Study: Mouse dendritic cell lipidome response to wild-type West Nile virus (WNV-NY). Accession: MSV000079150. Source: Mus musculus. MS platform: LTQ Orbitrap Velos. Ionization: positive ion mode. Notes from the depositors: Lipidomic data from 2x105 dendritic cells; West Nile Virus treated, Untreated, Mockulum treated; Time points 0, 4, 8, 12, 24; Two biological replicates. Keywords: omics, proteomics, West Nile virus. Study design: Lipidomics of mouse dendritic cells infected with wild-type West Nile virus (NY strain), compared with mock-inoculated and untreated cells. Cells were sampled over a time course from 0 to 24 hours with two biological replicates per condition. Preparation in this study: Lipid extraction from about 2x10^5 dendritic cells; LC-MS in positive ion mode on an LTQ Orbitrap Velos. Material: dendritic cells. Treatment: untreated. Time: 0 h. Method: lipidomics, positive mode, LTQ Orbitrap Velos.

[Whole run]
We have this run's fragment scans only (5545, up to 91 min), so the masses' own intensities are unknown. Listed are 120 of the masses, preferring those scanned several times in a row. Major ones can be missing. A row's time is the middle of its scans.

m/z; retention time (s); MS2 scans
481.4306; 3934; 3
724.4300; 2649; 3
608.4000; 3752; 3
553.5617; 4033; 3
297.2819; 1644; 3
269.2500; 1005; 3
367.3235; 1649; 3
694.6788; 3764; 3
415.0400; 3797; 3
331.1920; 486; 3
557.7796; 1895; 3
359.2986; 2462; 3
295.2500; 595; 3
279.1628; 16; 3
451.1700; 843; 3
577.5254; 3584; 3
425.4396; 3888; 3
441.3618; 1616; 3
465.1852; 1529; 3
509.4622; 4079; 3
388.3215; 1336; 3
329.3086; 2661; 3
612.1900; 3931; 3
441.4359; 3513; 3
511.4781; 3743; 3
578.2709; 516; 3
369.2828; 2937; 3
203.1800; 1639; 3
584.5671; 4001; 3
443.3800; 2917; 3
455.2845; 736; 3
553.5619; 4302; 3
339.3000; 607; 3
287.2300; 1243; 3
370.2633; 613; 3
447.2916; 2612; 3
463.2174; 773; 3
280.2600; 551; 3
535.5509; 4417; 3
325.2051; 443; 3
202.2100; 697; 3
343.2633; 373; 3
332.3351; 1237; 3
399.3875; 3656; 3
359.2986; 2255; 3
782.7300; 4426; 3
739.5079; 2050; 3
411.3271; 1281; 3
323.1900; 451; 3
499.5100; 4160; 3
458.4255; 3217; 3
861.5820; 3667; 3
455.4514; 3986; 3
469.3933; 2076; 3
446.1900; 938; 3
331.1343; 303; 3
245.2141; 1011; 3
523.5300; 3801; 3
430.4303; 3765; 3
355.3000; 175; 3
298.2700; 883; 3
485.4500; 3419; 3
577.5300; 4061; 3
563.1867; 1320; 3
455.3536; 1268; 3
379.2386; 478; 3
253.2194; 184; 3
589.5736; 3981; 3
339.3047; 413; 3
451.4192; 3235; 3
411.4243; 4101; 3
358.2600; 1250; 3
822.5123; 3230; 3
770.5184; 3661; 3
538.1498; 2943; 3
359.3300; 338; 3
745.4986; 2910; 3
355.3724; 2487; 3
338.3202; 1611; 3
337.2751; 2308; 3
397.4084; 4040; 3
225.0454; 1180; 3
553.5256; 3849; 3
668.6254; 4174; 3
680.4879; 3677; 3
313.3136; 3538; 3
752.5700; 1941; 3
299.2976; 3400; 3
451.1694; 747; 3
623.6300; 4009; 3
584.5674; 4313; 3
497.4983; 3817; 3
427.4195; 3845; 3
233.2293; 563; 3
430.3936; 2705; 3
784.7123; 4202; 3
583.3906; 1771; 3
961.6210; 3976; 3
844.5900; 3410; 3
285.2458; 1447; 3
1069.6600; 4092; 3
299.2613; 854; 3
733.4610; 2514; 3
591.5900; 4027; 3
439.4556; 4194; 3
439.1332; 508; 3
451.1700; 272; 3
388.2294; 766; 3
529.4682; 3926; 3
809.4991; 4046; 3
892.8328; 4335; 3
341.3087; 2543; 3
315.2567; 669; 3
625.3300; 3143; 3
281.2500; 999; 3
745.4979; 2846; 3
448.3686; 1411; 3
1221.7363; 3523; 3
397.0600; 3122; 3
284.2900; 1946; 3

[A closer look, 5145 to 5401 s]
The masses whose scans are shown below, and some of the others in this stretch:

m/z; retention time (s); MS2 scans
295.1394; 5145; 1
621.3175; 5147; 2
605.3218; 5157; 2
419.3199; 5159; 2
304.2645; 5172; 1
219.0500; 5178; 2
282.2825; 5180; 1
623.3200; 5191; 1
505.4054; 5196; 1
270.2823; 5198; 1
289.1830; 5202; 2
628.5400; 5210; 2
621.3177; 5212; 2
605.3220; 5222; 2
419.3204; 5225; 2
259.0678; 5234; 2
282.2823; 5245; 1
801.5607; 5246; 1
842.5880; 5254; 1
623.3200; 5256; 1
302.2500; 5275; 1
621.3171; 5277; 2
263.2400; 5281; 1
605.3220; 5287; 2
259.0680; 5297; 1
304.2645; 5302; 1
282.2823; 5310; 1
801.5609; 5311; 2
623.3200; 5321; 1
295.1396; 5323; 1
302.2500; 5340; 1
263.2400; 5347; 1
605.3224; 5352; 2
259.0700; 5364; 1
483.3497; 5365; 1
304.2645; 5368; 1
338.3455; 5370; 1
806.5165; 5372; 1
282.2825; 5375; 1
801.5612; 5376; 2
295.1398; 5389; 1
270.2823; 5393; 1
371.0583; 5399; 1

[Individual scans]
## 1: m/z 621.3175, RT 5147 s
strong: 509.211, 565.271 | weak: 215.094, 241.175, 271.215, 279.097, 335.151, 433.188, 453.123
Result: Composition C33H51O7P2+; not identified further. A better scan would help confirm this. Some main peaks are unassigned, so the spectrum may be mixed.

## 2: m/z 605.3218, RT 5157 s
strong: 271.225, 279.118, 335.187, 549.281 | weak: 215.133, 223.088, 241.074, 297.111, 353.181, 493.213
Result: Composition C33H51O6P2+; not identified further. A better scan would help confirm this.

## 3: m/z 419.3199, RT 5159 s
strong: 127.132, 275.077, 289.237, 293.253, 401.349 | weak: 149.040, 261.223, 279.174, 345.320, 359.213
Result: Ion formula probably C26H43O4+. A better scan would help confirm this. Some main peaks are unassigned, so the spectrum may be mixed.

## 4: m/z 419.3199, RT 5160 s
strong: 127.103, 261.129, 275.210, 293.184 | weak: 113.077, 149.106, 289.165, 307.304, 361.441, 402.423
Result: Ion formula probably C26H43O4+. A better scan would help confirm this. Some main peaks are unassigned, so the spectrum may be mixed.

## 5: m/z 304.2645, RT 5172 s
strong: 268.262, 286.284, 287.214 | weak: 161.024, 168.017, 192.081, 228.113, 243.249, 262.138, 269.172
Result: Composition C18H35NNaO+; not identified further. Another ion of the same compound would help confirm this.

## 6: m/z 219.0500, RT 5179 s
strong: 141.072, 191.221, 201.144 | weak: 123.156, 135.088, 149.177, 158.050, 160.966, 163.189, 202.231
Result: Composition C12H11O2S+; not identified further. A better scan would help confirm this. Some main peaks are unassigned, so the spectrum may be mixed.

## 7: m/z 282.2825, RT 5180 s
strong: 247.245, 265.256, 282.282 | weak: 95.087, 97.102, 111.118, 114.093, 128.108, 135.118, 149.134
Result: Probably FA 18:1 amide, C18H35NO, as [M+H]+. (p = 0.75).
Assigned peaks:
- m/z 95.087 C7H11+
- m/z 97.102 C7H13+
- m/z 111.118 C8H15+
- m/z 114.093 C6H12NO+
- m/z 128.108 C7H14NO+
- m/z 135.118 C10H15+
- m/z 149.134 C11H17+
- m/z 247.245 C18H31+ (H2O + NH3 lost)
- m/z 265.256 C18H33O+ (NH3 lost)
- m/z 282.282 C18H36NO+ (precursor)

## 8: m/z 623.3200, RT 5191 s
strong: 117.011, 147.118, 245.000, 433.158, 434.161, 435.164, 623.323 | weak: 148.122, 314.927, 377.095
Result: Ion formula probably C33H51O7P2+. The selected precursor is its M+2 isotope peak. (p = 0.51)

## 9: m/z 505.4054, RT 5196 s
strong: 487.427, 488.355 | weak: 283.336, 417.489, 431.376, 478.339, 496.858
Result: Ion formula probably C30H53N2O4+. A better scan would help confirm this. Some main peaks are unassigned, so the spectrum may be mixed.

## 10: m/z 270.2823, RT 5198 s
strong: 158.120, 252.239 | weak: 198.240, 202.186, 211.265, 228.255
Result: Ion formula probably C17H36NO+. A better scan would help confirm this. Some main peaks are unassigned, so the spectrum may be mixed.

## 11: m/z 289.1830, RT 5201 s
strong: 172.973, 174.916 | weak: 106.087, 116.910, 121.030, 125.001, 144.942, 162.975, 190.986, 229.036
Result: Ion formula probably C18H25O3+. A better scan would help confirm this.

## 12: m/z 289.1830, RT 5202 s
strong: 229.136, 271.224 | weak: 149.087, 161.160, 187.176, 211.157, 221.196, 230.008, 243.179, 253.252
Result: Ion formula probably C18H25O3+. A better scan would help confirm this. Some main peaks are unassigned, so the spectrum may be mixed.

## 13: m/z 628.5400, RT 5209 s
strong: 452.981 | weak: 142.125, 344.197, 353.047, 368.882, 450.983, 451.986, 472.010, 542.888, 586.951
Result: Likely inorganic or metal-containing ion. (p = 0.80)

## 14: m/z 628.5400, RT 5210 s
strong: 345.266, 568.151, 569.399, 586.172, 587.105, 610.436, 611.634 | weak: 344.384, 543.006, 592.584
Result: Likely inorganic or metal-containing ion. A better scan would help confirm this. (p = 0.78)

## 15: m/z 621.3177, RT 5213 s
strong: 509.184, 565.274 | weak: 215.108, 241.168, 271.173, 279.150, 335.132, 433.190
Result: Composition C33H51O7P2+; not identified further. A better scan would help confirm this.

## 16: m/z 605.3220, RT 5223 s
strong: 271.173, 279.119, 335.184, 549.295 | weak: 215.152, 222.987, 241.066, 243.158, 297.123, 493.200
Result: [M+H]+ of C33H50O6P2, probably Bis (2,4-di-tert-butylphenyl) pentaerythritol diphosphite, CC(C)(C)c1ccc(OP2OCC3(CO2)COP(Oc2ccc(C(C)(C)C)cc2C(C)(C)C)OC3)c(C(C)(C)C)c1. (p = 0.73). Likely class: Benzene and substituted derivatives. A better scan would help confirm this.
Structure candidates for C33H50O6P2 [M+H]+, most likely first:
- Bis (2,4-di-tert-butylphenyl) pentaerythritol diphosphite, CC(C)(C)c1ccc(OP2OCC3(CO2)COP(Oc2ccc(C(C)(C)C)cc2C(C)(C)C)OC3)c(C(C)(C)C)c1, p=0.73
- something else, p=0.27
Assigned peaks:
- m/z 335.184 C19H28O3P+
- m/z 493.200 C25H35O6P2+
- m/z 549.295 C30H47O5P2+ (C3H4O lost)

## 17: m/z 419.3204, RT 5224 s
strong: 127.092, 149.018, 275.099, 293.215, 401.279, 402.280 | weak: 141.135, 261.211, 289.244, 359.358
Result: Ion formula probably C26H43O4+. A better scan would help confirm this. Some main peaks are unassigned, so the spectrum may be mixed.

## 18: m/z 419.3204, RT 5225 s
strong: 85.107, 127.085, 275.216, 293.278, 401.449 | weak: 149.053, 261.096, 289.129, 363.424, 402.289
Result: Ion formula probably C26H43O4+. A better scan would help confirm this. Some main peaks are unassigned, so the spectrum may be mixed.

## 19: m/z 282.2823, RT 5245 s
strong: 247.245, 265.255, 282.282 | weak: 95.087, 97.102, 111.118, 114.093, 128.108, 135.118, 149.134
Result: Probably FA 18:1 amide, C18H35NO, as [M+H]+. (p = 0.75).
Assigned peaks:
- m/z 95.087 C7H11+
- m/z 97.102 C7H13+
- m/z 111.118 C8H15+
- m/z 114.093 C6H12NO+
- m/z 128.108 C7H14NO+
- m/z 135.118 C10H15+
- m/z 149.134 C11H17+
- m/z 247.245 C18H31+ (H2O + NH3 lost)
- m/z 265.255 C18H33O+ (NH3 lost)
- m/z 282.282 C18H36NO+ (precursor)

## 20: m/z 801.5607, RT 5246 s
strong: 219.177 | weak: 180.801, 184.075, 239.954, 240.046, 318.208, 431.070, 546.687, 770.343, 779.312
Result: Ion formula probably C48H73N4O6+. Another ion of the same compound would help confirm this. (p = 0.71).
Assigned peaks:
- m/z 184.075 C7H10N3O3+
- m/z 219.177 C15H23O+

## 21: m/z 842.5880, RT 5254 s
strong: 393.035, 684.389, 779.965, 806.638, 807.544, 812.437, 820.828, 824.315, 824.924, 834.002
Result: Ion formula probably C50H76N5O6+. Another ion of the same compound would help confirm this.

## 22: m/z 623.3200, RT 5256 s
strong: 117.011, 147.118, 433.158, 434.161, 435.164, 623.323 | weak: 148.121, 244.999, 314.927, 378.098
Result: Ion formula probably C33H51O7P2+. The selected precursor is its M+2 isotope peak.

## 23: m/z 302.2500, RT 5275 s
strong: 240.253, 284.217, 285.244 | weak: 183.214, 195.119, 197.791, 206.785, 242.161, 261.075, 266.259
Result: Ion formula probably C18H33NNaO+. Another ion of the same compound would help confirm this. (p = 0.66).
Assigned peaks:
- m/z 183.214 C13H27+

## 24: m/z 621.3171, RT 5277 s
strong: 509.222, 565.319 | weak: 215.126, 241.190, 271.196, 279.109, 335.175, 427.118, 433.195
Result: Composition C33H51O7P2+; not identified further. A better scan would help confirm this.

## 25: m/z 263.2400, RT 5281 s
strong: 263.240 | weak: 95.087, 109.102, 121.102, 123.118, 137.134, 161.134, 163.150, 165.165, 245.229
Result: Likely formula C18H32O2 ([M+H-H2O]+, ion C18H31O+). (p = 0.82).
Assigned peaks:
- m/z 95.087 C7H11+
- m/z 109.102 C8H13+
- m/z 121.102 C9H13+
- m/z 123.118 C9H15+
- m/z 137.134 C10H17+
- m/z 161.134 C12H17+
- m/z 163.150 C12H19+
- m/z 165.165 C12H21+ (C6H10O lost)
- m/z 245.229 C18H29+ (H2O lost)
- m/z 263.240 C18H31O+ (precursor)

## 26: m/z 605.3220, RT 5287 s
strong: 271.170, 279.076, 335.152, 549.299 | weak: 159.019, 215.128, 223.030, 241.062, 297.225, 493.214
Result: Composition C33H51O6P2+; not identified further. A better scan would help confirm this.

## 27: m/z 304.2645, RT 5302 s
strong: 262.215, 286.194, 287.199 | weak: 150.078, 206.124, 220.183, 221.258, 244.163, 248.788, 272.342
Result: Ion formula probably C18H35NNaO+. Another ion of the same compound would help confirm this.

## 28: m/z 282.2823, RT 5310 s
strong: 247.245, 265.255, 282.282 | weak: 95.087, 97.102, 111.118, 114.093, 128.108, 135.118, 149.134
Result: Probably FA 18:1 amide, C18H35NO, as [M+H]+. (p = 0.75).
Assigned peaks:
- m/z 95.087 C7H11+
- m/z 97.102 C7H13+
- m/z 111.118 C8H15+
- m/z 114.093 C6H12NO+
- m/z 128.108 C7H14NO+
- m/z 135.118 C10H15+
- m/z 149.134 C11H17+
- m/z 247.245 C18H31+ (H2O + NH3 lost)
- m/z 265.255 C18H33O+ (NH3 lost)
- m/z 282.282 C18H36NO+ (precursor)

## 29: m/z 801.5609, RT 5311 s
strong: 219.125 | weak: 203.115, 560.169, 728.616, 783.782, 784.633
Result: Ion formula probably C48H73N4O6+. Another ion of the same compound would help confirm this. (p = 0.72).
Assigned peaks:
- m/z 203.115 C7H15N4O3+

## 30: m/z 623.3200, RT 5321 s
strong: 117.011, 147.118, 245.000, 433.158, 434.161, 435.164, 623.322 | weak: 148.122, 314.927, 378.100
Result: Ion formula probably C33H51O7P2+. The selected precursor is its M+2 isotope peak.

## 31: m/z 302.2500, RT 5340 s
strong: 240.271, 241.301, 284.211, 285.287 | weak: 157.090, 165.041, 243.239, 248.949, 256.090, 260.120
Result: Ion formula probably C18H33NNaO+. Another ion of the same compound would help confirm this. Some main peaks are unassigned, so the spectrum may be mixed.

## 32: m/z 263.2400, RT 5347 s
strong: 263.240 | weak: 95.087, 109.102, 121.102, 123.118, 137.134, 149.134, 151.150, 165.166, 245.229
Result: Likely formula C18H32O2 ([M+H-H2O]+, ion C18H31O+). (p = 0.82). Likely class: Fatty Acyls.
Assigned peaks:
- m/z 95.087 C7H11+
- m/z 109.102 C8H13+
- m/z 121.102 C9H13+
- m/z 123.118 C9H15+
- m/z 137.134 C10H17+
- m/z 149.134 C11H17+
- m/z 151.150 C11H19+
- m/z 165.166 C12H21+ (C6H10O lost)
- m/z 245.229 C18H29+ (H2O lost)
- m/z 263.240 C18H31O+ (precursor)

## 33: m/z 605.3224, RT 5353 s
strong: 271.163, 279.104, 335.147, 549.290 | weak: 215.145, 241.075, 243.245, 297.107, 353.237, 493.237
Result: Composition C33H51O6P2+; not identified further. A better scan would help confirm this. (p = 0.97).
Assigned peaks:
- m/z 215.145 C15H19O+
- m/z 493.237 C26H39O5P2+
- m/z 549.290 C30H47O5P2+ (C3H4O lost)

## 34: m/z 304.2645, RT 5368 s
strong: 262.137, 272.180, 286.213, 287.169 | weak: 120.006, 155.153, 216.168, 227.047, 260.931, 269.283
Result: Ion formula probably C18H35NNaO+. Another ion of the same compound would help confirm this.

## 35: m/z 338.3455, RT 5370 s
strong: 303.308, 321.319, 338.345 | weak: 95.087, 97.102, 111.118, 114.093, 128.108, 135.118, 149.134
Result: Tentatively the lipid FA 22:1 amide (C22H43NO, [M+H]+). (p = 0.56).
Assigned peaks:
- m/z 95.087 C7H11+
- m/z 97.102 C7H13+
- m/z 111.118 C8H15+
- m/z 114.093 C6H12NO+
- m/z 128.108 C7H14NO+
- m/z 135.118 C10H15+
- m/z 149.134 C11H17+
- m/z 303.308 C22H39+ (H2O + NH3 lost)
- m/z 321.319 C22H41O+ (NH3 lost)
- m/z 338.345 C22H44NO+ (precursor)

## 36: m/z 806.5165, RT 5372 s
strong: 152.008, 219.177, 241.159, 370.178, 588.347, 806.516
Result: Tentatively CC(C)Cc1cc(Cn2c(=O)n(Cc3cc(CC(C)C)c(O)c(C(C)(C)C)c3)c(=O)n(Cc3cc(CC(C)C)c(O)c(C(C)(C)C)c3)c2=O)cc(C(C)(C)C)c1O or a related isomer (C48H69N3O6, [M+Na]+). (p = 0.50).
Assigned peaks:
- m/z 152.008 C3H3N3NaO3+
- m/z 806.516 C48H69N3NaO6+ (precursor)

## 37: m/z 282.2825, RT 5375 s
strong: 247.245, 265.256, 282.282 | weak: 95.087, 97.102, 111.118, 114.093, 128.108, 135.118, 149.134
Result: Probably FA 18:1 amide, C18H35NO, as [M+H]+. (p = 0.75).
Assigned peaks:
- m/z 95.087 C7H11+
- m/z 97.102 C7H13+
- m/z 111.118 C8H15+
- m/z 114.093 C6H12NO+
- m/z 128.108 C7H14NO+
- m/z 135.118 C10H15+
- m/z 149.134 C11H17+
- m/z 247.245 C18H31+ (H2O + NH3 lost)
- m/z 265.256 C18H33O+ (NH3 lost)
- m/z 282.282 C18H36NO+ (precursor)

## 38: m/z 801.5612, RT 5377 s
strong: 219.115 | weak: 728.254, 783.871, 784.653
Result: Ion formula probably C48H73N4O6+. Another ion of the same compound would help confirm this. (p = 0.65).
Assigned peaks:
- m/z 219.115 C12H15N2O2+

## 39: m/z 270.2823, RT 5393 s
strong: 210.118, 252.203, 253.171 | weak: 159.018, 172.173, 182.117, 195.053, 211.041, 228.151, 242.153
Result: Ion formula probably C17H36NO+. A better scan would help confirm this. Some main peaks are unassigned, so the spectrum may be mixed.

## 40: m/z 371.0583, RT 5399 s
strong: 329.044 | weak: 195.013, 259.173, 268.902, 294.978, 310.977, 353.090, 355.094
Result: Likely inorganic or metal-containing ion. A better scan would help confirm this. (p = 0.76)

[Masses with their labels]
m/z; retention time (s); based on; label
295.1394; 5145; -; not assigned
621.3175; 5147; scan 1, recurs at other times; probably C33H51O7P2+ (the spectrum may be mixed) (perhaps background, or a peak's tail)
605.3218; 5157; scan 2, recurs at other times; probably C33H51O6P2+ (perhaps background, or a peak's tail)
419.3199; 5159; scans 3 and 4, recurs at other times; tentatively C26H43O4+ (the spectrum may be mixed) (perhaps background, or a peak's tail)
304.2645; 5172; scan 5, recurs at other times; probably C18H35NNaO+ (perhaps background, or a peak's tail)
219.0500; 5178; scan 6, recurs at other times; probably C12H11O2S+ (the spectrum may be mixed) (perhaps background, or a peak's tail)
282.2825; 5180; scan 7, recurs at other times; likely FA 18:1 amide, C18H35NO [M+H]+, usually a lab contaminant (perhaps background, or a peak's tail)
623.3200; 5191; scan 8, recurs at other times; perhaps an isotope peak of C33H51O7P2+ (perhaps background, or a peak's tail)
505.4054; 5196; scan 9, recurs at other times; tentatively C30H53N2O4+ (the spectrum may be mixed) (perhaps background, or a peak's tail)
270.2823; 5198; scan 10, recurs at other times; tentatively C17H36NO+ (the spectrum may be mixed) (perhaps background, or a peak's tail)
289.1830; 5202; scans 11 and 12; tentatively C18H25O3+
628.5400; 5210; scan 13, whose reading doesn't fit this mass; not assigned
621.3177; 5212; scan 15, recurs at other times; probably C33H51O7P2+ (perhaps background, or a peak's tail)
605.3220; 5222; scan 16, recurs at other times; likely Bis (2,4-di-tert-butylphenyl) pentaerythritol diphosphite, C33H50O6P2 [M+H]+, usually a lab contaminant (perhaps background, or a peak's tail)
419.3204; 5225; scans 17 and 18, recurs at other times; tentatively C26H43O4+ (the spectrum may be mixed) (perhaps background, or a peak's tail)
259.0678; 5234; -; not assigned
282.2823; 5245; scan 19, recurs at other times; likely FA 18:1 amide, C18H35NO [M+H]+, usually a lab contaminant (perhaps background, or a peak's tail)
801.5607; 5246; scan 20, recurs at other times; tentatively C48H73N4O6+ (perhaps background, or a peak's tail)
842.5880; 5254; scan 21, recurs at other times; tentatively C50H76N5O6+ (perhaps background, or a peak's tail)
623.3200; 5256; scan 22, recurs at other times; perhaps an isotope peak of C33H51O7P2+ (perhaps background, or a peak's tail)
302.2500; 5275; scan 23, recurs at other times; tentatively C18H33NNaO+ (perhaps background, or a peak's tail)
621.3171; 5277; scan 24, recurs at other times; probably C33H51O7P2+ (perhaps background, or a peak's tail)
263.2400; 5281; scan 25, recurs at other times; probably C18H32O2 [M+H-H2O]+ (perhaps background, or a peak's tail)
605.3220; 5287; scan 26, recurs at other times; probably C33H51O6P2+ (perhaps background, or a peak's tail)
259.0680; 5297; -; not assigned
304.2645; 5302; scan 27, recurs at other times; tentatively C18H35NNaO+ (perhaps background, or a peak's tail)
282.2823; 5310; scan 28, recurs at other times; likely FA 18:1 amide, C18H35NO [M+H]+, usually a lab contaminant (perhaps background, or a peak's tail)
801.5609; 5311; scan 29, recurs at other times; tentatively C48H73N4O6+ (perhaps background, or a peak's tail)
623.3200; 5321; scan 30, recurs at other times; perhaps an isotope peak of C33H51O7P2+ (perhaps background, or a peak's tail)
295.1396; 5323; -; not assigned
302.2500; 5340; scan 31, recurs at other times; tentatively C18H33NNaO+ (the spectrum may be mixed) (perhaps background, or a peak's tail)
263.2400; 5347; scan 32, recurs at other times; probably C18H32O2 [M+H-H2O]+ (perhaps background, or a peak's tail)
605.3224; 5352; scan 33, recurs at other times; probably C33H51O6P2+ (perhaps background, or a peak's tail)
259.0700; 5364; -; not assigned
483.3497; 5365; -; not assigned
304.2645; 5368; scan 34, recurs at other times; tentatively C18H35NNaO+ (perhaps background, or a peak's tail)
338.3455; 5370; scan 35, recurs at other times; tentatively FA 22:1 amide, C22H43NO [M+H]+, usually a lab contaminant (perhaps background, or a peak's tail)
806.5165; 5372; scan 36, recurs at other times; tentatively CC(C)Cc1cc(Cn2c(=O)n(Cc3cc(CC(C)C)c(O)c(C(C)(C)C)c3)c(=O)n(Cc3cc(CC(C)C)c(O)c(C(C)(C)C)c3)c2=O)cc(C(C)(C)C)c1O or an isomer, C48H69N3O6 [M+Na]+, usually a lab contaminant (perhaps background, or a peak's tail)
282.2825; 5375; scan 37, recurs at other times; likely FA 18:1 amide, C18H35NO [M+H]+, usually a lab contaminant (perhaps background, or a peak's tail)
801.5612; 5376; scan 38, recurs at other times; tentatively C48H73N4O6+ (perhaps background, or a peak's tail)
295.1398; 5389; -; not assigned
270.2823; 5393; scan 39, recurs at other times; tentatively C17H36NO+ (the spectrum may be mixed) (perhaps background, or a peak's tail)
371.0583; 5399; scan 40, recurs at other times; probably an inorganic or metal-containing ion (perhaps background, or a peak's tail)